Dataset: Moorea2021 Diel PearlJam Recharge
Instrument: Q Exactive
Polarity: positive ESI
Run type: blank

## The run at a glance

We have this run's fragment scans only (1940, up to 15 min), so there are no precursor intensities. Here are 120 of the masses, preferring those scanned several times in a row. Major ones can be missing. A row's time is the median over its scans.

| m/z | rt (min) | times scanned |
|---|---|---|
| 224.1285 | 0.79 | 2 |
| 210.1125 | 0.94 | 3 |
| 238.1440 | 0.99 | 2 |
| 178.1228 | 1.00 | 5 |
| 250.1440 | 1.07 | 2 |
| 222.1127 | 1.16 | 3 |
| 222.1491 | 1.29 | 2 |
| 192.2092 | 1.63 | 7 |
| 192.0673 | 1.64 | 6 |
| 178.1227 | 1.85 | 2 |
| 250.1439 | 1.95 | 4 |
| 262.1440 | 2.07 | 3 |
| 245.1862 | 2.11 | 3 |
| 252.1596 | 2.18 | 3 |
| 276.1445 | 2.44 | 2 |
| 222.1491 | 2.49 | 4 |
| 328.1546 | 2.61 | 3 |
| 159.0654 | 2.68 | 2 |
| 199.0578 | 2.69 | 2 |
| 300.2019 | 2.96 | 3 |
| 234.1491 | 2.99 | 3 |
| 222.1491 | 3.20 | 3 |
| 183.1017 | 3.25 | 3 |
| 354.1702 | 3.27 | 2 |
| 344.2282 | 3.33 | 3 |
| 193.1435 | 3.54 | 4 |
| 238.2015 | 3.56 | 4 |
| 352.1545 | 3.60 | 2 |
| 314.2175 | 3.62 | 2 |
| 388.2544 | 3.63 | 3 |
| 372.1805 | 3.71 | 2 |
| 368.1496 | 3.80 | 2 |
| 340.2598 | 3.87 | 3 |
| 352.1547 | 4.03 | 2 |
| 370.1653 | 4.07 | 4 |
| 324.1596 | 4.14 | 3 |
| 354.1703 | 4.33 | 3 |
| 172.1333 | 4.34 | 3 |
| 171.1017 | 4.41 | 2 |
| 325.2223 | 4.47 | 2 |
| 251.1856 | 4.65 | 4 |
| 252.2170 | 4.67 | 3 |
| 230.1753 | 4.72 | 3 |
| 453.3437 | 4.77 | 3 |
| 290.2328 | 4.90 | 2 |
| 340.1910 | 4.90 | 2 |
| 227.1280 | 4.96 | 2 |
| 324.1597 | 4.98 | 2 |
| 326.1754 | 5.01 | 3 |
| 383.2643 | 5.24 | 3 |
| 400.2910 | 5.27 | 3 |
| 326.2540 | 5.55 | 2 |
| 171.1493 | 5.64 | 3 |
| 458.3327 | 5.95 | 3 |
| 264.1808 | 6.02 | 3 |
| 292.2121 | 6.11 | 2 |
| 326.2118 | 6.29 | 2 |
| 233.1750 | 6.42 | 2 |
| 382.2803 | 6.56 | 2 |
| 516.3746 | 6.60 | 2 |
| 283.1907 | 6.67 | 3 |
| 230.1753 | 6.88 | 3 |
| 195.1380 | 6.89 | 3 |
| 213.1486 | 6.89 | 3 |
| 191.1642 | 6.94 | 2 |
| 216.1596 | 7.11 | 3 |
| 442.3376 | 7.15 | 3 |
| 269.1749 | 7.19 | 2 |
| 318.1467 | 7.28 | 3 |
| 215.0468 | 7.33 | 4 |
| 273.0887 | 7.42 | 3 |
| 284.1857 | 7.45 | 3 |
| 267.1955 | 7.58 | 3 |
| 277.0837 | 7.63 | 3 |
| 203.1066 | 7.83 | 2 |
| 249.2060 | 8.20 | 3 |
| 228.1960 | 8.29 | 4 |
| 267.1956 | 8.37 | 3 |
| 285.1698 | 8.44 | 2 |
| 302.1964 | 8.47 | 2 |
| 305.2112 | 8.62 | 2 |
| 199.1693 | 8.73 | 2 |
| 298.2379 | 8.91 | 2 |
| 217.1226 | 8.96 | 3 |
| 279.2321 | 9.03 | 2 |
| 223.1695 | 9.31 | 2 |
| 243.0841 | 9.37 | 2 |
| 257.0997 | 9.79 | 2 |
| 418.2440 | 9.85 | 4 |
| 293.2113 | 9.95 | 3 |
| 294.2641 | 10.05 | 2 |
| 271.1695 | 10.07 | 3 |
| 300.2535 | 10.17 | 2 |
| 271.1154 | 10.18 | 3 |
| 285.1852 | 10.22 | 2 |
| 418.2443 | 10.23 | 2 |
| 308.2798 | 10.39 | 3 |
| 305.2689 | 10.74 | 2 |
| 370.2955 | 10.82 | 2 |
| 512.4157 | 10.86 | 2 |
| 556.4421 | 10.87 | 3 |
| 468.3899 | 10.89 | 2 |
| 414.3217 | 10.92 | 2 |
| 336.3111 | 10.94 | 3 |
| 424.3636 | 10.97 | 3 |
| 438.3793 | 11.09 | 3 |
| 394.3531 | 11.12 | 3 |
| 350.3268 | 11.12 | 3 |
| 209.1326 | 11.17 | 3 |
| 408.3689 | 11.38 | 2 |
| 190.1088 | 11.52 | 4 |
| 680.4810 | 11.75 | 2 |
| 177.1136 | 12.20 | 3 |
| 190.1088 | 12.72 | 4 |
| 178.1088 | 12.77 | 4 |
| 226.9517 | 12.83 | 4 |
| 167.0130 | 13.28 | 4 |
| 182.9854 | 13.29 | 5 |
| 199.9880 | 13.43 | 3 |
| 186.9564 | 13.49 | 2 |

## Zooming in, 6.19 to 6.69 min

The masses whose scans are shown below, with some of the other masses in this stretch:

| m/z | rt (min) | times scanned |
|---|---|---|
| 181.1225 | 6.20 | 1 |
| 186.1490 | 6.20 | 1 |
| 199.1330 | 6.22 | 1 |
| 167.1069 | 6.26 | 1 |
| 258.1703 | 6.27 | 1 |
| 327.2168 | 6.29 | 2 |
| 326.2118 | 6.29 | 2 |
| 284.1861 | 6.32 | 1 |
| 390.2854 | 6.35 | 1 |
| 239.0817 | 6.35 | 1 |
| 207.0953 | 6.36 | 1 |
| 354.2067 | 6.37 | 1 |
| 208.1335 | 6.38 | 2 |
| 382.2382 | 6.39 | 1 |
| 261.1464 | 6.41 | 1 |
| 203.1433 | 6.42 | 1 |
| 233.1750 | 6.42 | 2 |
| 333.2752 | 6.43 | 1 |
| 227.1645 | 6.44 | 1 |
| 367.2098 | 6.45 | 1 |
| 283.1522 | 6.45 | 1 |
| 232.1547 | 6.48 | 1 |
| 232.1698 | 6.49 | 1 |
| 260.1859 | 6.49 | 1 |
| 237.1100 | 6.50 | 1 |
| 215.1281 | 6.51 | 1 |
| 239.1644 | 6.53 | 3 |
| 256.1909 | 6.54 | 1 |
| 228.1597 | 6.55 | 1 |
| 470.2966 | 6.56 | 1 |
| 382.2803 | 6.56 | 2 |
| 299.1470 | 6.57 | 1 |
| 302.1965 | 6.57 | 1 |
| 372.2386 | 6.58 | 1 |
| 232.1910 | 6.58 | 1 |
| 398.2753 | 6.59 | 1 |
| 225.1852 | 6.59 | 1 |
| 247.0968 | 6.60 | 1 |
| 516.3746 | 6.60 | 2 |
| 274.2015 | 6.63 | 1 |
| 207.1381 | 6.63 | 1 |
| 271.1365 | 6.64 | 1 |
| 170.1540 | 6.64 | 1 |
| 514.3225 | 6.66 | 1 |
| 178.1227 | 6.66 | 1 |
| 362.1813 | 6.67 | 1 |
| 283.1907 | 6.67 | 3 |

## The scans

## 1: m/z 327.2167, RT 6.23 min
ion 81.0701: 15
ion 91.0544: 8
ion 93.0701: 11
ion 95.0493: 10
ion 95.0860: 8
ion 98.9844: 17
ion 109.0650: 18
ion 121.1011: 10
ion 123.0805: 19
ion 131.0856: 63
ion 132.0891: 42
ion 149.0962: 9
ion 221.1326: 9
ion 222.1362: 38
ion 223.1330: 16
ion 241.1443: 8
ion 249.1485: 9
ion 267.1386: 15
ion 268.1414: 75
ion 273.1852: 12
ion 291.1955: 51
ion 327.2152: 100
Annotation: Precursor loses 2 H2O to 291.1955, 3 H2O to 273.1852. Tentative composition C18H31O5+.
Possible structures for C18H30O5 [M+H]+ (probability): 9-epi-9-E1t-PhytoP, CCC1C(O)CC(=O)C1C=CC(O)CCCCCCCC(=O)O, p=4% | 16-D1c-PhytoP, CCC(O)C=CC1C(=O)CC(O)C1CCCCCCCC(=O)O, p=4% | not listed, p=92%

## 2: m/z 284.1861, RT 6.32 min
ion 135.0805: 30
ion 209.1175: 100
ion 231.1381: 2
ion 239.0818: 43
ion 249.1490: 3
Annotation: Tentative composition C15H26NO4+.

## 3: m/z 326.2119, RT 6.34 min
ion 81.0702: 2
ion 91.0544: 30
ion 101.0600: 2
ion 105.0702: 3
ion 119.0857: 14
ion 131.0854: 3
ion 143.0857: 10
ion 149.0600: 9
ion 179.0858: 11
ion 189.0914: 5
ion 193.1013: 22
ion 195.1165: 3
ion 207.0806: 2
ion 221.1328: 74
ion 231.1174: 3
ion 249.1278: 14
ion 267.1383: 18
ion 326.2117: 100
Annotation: Tentative composition C21H28NO2+.

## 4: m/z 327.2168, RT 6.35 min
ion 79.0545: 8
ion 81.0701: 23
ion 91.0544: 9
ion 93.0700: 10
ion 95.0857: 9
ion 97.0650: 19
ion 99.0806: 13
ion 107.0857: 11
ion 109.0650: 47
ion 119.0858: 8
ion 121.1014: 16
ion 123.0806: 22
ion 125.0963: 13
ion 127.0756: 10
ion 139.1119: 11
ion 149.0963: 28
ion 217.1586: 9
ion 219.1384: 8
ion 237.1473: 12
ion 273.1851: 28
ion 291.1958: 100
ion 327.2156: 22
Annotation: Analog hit: FA 18:2;O3 | [M+H-H2O]+ | delta +15.9949 | +O. Ion formula C18H31O5+. Treat the relationship as a lead only.

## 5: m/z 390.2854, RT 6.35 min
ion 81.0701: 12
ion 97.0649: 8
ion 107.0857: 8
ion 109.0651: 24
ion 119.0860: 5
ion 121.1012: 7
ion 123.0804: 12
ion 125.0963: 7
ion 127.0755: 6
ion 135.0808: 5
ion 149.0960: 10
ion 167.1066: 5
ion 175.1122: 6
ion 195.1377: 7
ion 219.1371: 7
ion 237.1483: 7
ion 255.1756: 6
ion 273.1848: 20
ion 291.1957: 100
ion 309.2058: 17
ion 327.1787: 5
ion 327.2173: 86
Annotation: By mass alone: 149.0960 C10H13O+, 123.0804 C8H11O+, 109.0651 C7H9O+, 97.0649 C6H9O+, 81.0701 C6H9+. Ranked ion formulas (unconfirmed): C20H40NO6+, score 0.84.

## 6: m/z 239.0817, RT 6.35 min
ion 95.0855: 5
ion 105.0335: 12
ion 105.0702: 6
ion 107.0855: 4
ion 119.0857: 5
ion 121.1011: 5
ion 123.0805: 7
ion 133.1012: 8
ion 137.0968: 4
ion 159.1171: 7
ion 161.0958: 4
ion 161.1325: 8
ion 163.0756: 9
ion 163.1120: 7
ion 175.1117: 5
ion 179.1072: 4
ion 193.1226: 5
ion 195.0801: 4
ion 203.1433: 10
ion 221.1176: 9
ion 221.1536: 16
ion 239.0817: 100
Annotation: By mass alone: 163.1120 C11H15O+, 159.1171 C12H15+, 133.1012 C10H13+, 123.0805 C8H11O+, 105.0702 C8H9+.

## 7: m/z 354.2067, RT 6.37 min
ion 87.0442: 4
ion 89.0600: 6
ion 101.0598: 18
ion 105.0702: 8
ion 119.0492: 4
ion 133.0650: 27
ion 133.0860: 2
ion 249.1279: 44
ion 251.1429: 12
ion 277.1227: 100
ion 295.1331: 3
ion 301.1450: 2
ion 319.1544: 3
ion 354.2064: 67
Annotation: The ion is C22H28NO3+.

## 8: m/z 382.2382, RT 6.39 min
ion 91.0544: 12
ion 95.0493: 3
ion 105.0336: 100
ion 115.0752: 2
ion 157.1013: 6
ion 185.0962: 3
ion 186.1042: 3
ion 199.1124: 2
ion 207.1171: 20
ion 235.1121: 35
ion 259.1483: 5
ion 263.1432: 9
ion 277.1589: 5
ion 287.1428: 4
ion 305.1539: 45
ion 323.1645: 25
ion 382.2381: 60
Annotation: Fragments: 323.1645 C21H23O3+, 305.1539 C21H21O2+, 235.1121 C17H15O+, 207.1171 C16H15+, 105.0336 C7H5O+, 91.0544 C7H7+. The ion is C24H32NO3+.

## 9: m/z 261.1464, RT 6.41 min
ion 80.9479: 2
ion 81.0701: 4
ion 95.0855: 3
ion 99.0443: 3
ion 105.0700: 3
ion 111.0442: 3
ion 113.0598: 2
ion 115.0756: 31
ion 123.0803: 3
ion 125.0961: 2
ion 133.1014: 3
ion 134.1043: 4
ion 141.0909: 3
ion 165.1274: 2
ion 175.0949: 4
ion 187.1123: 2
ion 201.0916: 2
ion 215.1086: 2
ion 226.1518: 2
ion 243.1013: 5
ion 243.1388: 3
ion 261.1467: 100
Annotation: The ion is C14H22NaO3+. This ion alone may not settle the call.

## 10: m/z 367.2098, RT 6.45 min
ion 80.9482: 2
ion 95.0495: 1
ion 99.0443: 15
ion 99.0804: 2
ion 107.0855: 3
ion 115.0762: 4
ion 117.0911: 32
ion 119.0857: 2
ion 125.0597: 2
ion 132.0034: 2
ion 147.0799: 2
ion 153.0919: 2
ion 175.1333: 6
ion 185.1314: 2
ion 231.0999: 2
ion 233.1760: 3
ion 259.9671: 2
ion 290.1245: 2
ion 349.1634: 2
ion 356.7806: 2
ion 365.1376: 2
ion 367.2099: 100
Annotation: By mass alone: 125.0597 C7H9O2+, 119.0857 C9H11+, 117.0911 C6H13O2+, 107.0855 C8H11+, 99.0443 C5H7O2+.

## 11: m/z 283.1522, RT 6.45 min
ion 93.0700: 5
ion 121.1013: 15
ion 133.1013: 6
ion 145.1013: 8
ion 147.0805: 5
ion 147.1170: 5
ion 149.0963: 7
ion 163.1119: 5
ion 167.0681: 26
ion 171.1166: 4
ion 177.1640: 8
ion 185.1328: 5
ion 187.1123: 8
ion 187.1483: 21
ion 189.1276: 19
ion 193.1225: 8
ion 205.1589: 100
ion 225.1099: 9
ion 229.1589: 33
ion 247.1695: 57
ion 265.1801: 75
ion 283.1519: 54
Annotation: By mass alone: 149.0963 C10H13O+, 147.1170 C11H15+, 145.1013 C11H13+, 133.1013 C10H13+, 121.1013 C9H13+.

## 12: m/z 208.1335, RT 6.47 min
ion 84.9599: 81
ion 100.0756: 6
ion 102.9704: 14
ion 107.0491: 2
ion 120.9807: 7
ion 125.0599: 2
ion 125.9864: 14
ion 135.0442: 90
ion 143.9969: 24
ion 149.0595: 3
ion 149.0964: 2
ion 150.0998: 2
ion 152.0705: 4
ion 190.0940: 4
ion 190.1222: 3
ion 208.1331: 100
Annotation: Fragment formulas: 152.0705 C8H10NO2+, 135.0442 C8H7O2+, 100.0756 C5H10NO+. The ion is C12H18NO2+.

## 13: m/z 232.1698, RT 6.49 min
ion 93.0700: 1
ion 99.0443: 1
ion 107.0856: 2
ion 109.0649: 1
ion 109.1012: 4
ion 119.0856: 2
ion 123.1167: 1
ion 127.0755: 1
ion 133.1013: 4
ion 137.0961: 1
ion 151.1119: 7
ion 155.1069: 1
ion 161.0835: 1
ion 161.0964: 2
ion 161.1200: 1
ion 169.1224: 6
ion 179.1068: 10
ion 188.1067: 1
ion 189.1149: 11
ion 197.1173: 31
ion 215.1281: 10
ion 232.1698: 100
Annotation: Fragment formulas: 151.1119 C10H15O+, 133.1013 C10H13+, 119.0856 C9H11+, 109.1012 C8H13+. Tentative composition C15H22NO+.

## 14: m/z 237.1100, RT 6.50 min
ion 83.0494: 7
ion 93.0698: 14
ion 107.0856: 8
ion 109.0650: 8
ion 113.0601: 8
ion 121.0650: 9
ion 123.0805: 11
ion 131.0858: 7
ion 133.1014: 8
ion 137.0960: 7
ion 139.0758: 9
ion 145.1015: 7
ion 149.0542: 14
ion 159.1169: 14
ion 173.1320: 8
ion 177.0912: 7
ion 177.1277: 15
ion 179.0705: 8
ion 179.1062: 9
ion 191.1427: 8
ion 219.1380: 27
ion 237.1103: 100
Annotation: The ion is C11H18NaO4+. This ion alone may not settle the call.

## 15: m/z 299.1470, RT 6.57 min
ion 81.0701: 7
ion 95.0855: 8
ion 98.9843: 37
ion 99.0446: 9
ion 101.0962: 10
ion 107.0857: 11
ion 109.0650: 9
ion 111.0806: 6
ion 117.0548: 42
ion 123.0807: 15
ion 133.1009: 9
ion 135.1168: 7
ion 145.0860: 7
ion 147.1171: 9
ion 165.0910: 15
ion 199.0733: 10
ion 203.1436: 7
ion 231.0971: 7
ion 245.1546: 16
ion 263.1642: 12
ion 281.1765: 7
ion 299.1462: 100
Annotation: Ion C13H24NaO6+, likely [M+Na]+ of C13H24O6; structure open. This ion alone may not settle the call.

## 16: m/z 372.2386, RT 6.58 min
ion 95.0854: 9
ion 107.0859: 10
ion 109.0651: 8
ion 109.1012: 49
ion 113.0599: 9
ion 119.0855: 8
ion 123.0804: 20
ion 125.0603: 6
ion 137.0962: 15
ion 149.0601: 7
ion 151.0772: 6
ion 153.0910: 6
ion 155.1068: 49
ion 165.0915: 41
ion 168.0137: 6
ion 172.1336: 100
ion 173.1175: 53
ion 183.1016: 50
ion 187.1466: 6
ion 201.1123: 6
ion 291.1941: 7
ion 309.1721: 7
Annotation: Tentative composition C19H34NO6+.

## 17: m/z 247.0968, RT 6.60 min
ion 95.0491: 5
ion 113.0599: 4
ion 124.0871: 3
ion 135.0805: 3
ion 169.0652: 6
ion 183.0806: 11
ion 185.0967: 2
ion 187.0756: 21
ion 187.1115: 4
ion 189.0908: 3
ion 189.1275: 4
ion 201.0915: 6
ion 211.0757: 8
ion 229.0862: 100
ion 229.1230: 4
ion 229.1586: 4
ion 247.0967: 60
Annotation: Ion C14H15O4+, likely [M+H]+ of C14H14O4; structure open.

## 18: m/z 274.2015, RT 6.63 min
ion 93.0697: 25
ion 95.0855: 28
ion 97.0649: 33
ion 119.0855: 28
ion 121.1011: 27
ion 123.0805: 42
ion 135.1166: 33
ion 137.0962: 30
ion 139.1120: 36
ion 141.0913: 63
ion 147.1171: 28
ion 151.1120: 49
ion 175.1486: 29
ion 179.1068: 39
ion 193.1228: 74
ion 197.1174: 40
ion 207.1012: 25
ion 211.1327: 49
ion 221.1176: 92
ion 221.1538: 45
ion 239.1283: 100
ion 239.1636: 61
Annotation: Precursor loses H2O + NH3 to 239.1636. Assigned product ions: 239.1636 C14H23O3+, 193.1228 C12H17O2+, 141.0913 C8H13O2+. Ion C14H28NO4+, likely [M+NH4]+ of C14H24O4; structure open.

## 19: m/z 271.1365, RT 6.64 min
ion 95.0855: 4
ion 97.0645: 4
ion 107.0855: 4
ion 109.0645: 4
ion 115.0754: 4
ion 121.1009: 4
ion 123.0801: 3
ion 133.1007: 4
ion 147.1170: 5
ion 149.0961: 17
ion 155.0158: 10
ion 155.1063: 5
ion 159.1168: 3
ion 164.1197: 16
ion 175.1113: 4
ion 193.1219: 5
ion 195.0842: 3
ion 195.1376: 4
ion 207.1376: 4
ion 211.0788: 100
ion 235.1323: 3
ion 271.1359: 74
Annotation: Assigned ions: 211.0788 C11H15O2S+, 155.0158 C7H7O2S+, 149.0961 C10H13O+. Tentative composition C14H23O3S+.

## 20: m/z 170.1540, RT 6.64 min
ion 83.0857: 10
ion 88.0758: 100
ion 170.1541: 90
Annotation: Ion C10H20NO+, likely [M+H]+ of C10H19NO; structure open.

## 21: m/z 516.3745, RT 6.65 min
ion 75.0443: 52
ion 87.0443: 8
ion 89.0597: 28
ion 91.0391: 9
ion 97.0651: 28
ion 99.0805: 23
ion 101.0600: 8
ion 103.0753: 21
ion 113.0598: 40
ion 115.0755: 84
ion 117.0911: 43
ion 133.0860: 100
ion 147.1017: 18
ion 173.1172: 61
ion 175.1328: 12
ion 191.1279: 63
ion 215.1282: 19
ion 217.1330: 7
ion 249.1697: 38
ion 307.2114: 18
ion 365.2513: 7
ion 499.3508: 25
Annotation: Fragment formulas: 133.0860 C6H13O3+, 115.0755 C6H11O2+. Ion C24H54NO10+, likely [M+NH4]+ of C24H50O10; structure open.

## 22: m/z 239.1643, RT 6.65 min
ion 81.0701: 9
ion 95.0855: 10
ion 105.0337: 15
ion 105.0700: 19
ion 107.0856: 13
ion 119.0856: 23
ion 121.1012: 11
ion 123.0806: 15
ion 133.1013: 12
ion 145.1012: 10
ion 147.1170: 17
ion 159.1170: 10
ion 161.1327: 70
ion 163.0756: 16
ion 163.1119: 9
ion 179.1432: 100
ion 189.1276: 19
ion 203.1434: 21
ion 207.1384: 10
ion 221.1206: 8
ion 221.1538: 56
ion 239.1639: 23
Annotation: Assigned ions: 221.1538 C14H21O2+, 203.1434 C14H19O+, 189.1276 C13H17O+, 179.1432 C12H19O+, 161.1327 C12H17+, 119.0856 C9H11+. The ion is C14H23O3+.

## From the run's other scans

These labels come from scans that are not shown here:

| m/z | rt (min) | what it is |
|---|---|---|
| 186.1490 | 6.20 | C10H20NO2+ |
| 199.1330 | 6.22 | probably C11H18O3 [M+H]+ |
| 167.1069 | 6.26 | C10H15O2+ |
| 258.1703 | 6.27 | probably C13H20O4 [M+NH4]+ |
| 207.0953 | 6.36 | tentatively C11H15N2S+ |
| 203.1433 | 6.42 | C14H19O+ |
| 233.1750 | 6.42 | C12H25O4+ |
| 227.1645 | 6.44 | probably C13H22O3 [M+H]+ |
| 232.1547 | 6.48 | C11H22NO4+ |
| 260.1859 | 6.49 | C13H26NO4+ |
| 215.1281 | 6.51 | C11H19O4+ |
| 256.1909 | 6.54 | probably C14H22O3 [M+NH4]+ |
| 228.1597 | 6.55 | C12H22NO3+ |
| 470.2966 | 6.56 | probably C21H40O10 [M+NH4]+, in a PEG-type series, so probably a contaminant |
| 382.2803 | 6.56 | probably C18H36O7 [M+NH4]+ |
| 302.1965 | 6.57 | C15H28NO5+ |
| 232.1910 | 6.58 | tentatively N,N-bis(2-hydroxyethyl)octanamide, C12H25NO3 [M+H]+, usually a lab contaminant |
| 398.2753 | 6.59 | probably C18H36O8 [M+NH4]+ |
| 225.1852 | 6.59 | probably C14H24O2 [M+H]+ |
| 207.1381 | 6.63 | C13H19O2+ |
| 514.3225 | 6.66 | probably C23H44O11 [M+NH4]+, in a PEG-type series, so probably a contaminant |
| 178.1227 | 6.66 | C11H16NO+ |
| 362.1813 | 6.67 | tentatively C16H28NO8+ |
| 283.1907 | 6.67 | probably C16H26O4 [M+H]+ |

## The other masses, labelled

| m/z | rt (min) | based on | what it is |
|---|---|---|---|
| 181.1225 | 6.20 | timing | probably [M+H-H2O]+ of the molecule that gives 199.1330 (C11H18O3) |
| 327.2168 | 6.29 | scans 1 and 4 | tentatively C18H31O5+ |
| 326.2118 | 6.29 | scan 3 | tentatively C21H28NO2+ |
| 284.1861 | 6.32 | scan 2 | tentatively C15H26NO4+ |
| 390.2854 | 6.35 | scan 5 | unlabelled |
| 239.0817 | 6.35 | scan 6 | unlabelled |
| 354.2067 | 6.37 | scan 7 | C22H28NO3+ |
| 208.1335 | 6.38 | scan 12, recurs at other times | probably C12H18NO2+ (perhaps background, or a peak's tail) |
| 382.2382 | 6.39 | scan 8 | C24H32NO3+ |
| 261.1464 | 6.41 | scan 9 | probably C14H22NaO3+ |
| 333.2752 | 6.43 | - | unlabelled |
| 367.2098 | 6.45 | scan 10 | unlabelled |
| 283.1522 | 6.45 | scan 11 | unlabelled |
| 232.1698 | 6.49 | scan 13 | tentatively C15H22NO+ |
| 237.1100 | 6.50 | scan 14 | probably C11H18NaO4+ |
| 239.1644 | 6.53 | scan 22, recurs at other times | C14H23O3+ (perhaps background, or a peak's tail) |
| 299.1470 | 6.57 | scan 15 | probably C13H24O6 [M+Na]+ |
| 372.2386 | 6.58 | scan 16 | tentatively C19H34NO6+ |
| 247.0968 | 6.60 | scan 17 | probably C14H14O4 [M+H]+ |
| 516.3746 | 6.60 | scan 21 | probably C24H50O10 [M+NH4]+ |
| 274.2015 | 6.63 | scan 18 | probably C14H24O4 [M+NH4]+ |
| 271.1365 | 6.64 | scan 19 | tentatively C14H23O3S+ |
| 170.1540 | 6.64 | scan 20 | probably C10H19NO [M+H]+ |

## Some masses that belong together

- At 6.22 min, 2 masses probably come from one molecule, C11H18O3: 199.1330 [M+H]+ and 181.1225 [M+H-H2O]+.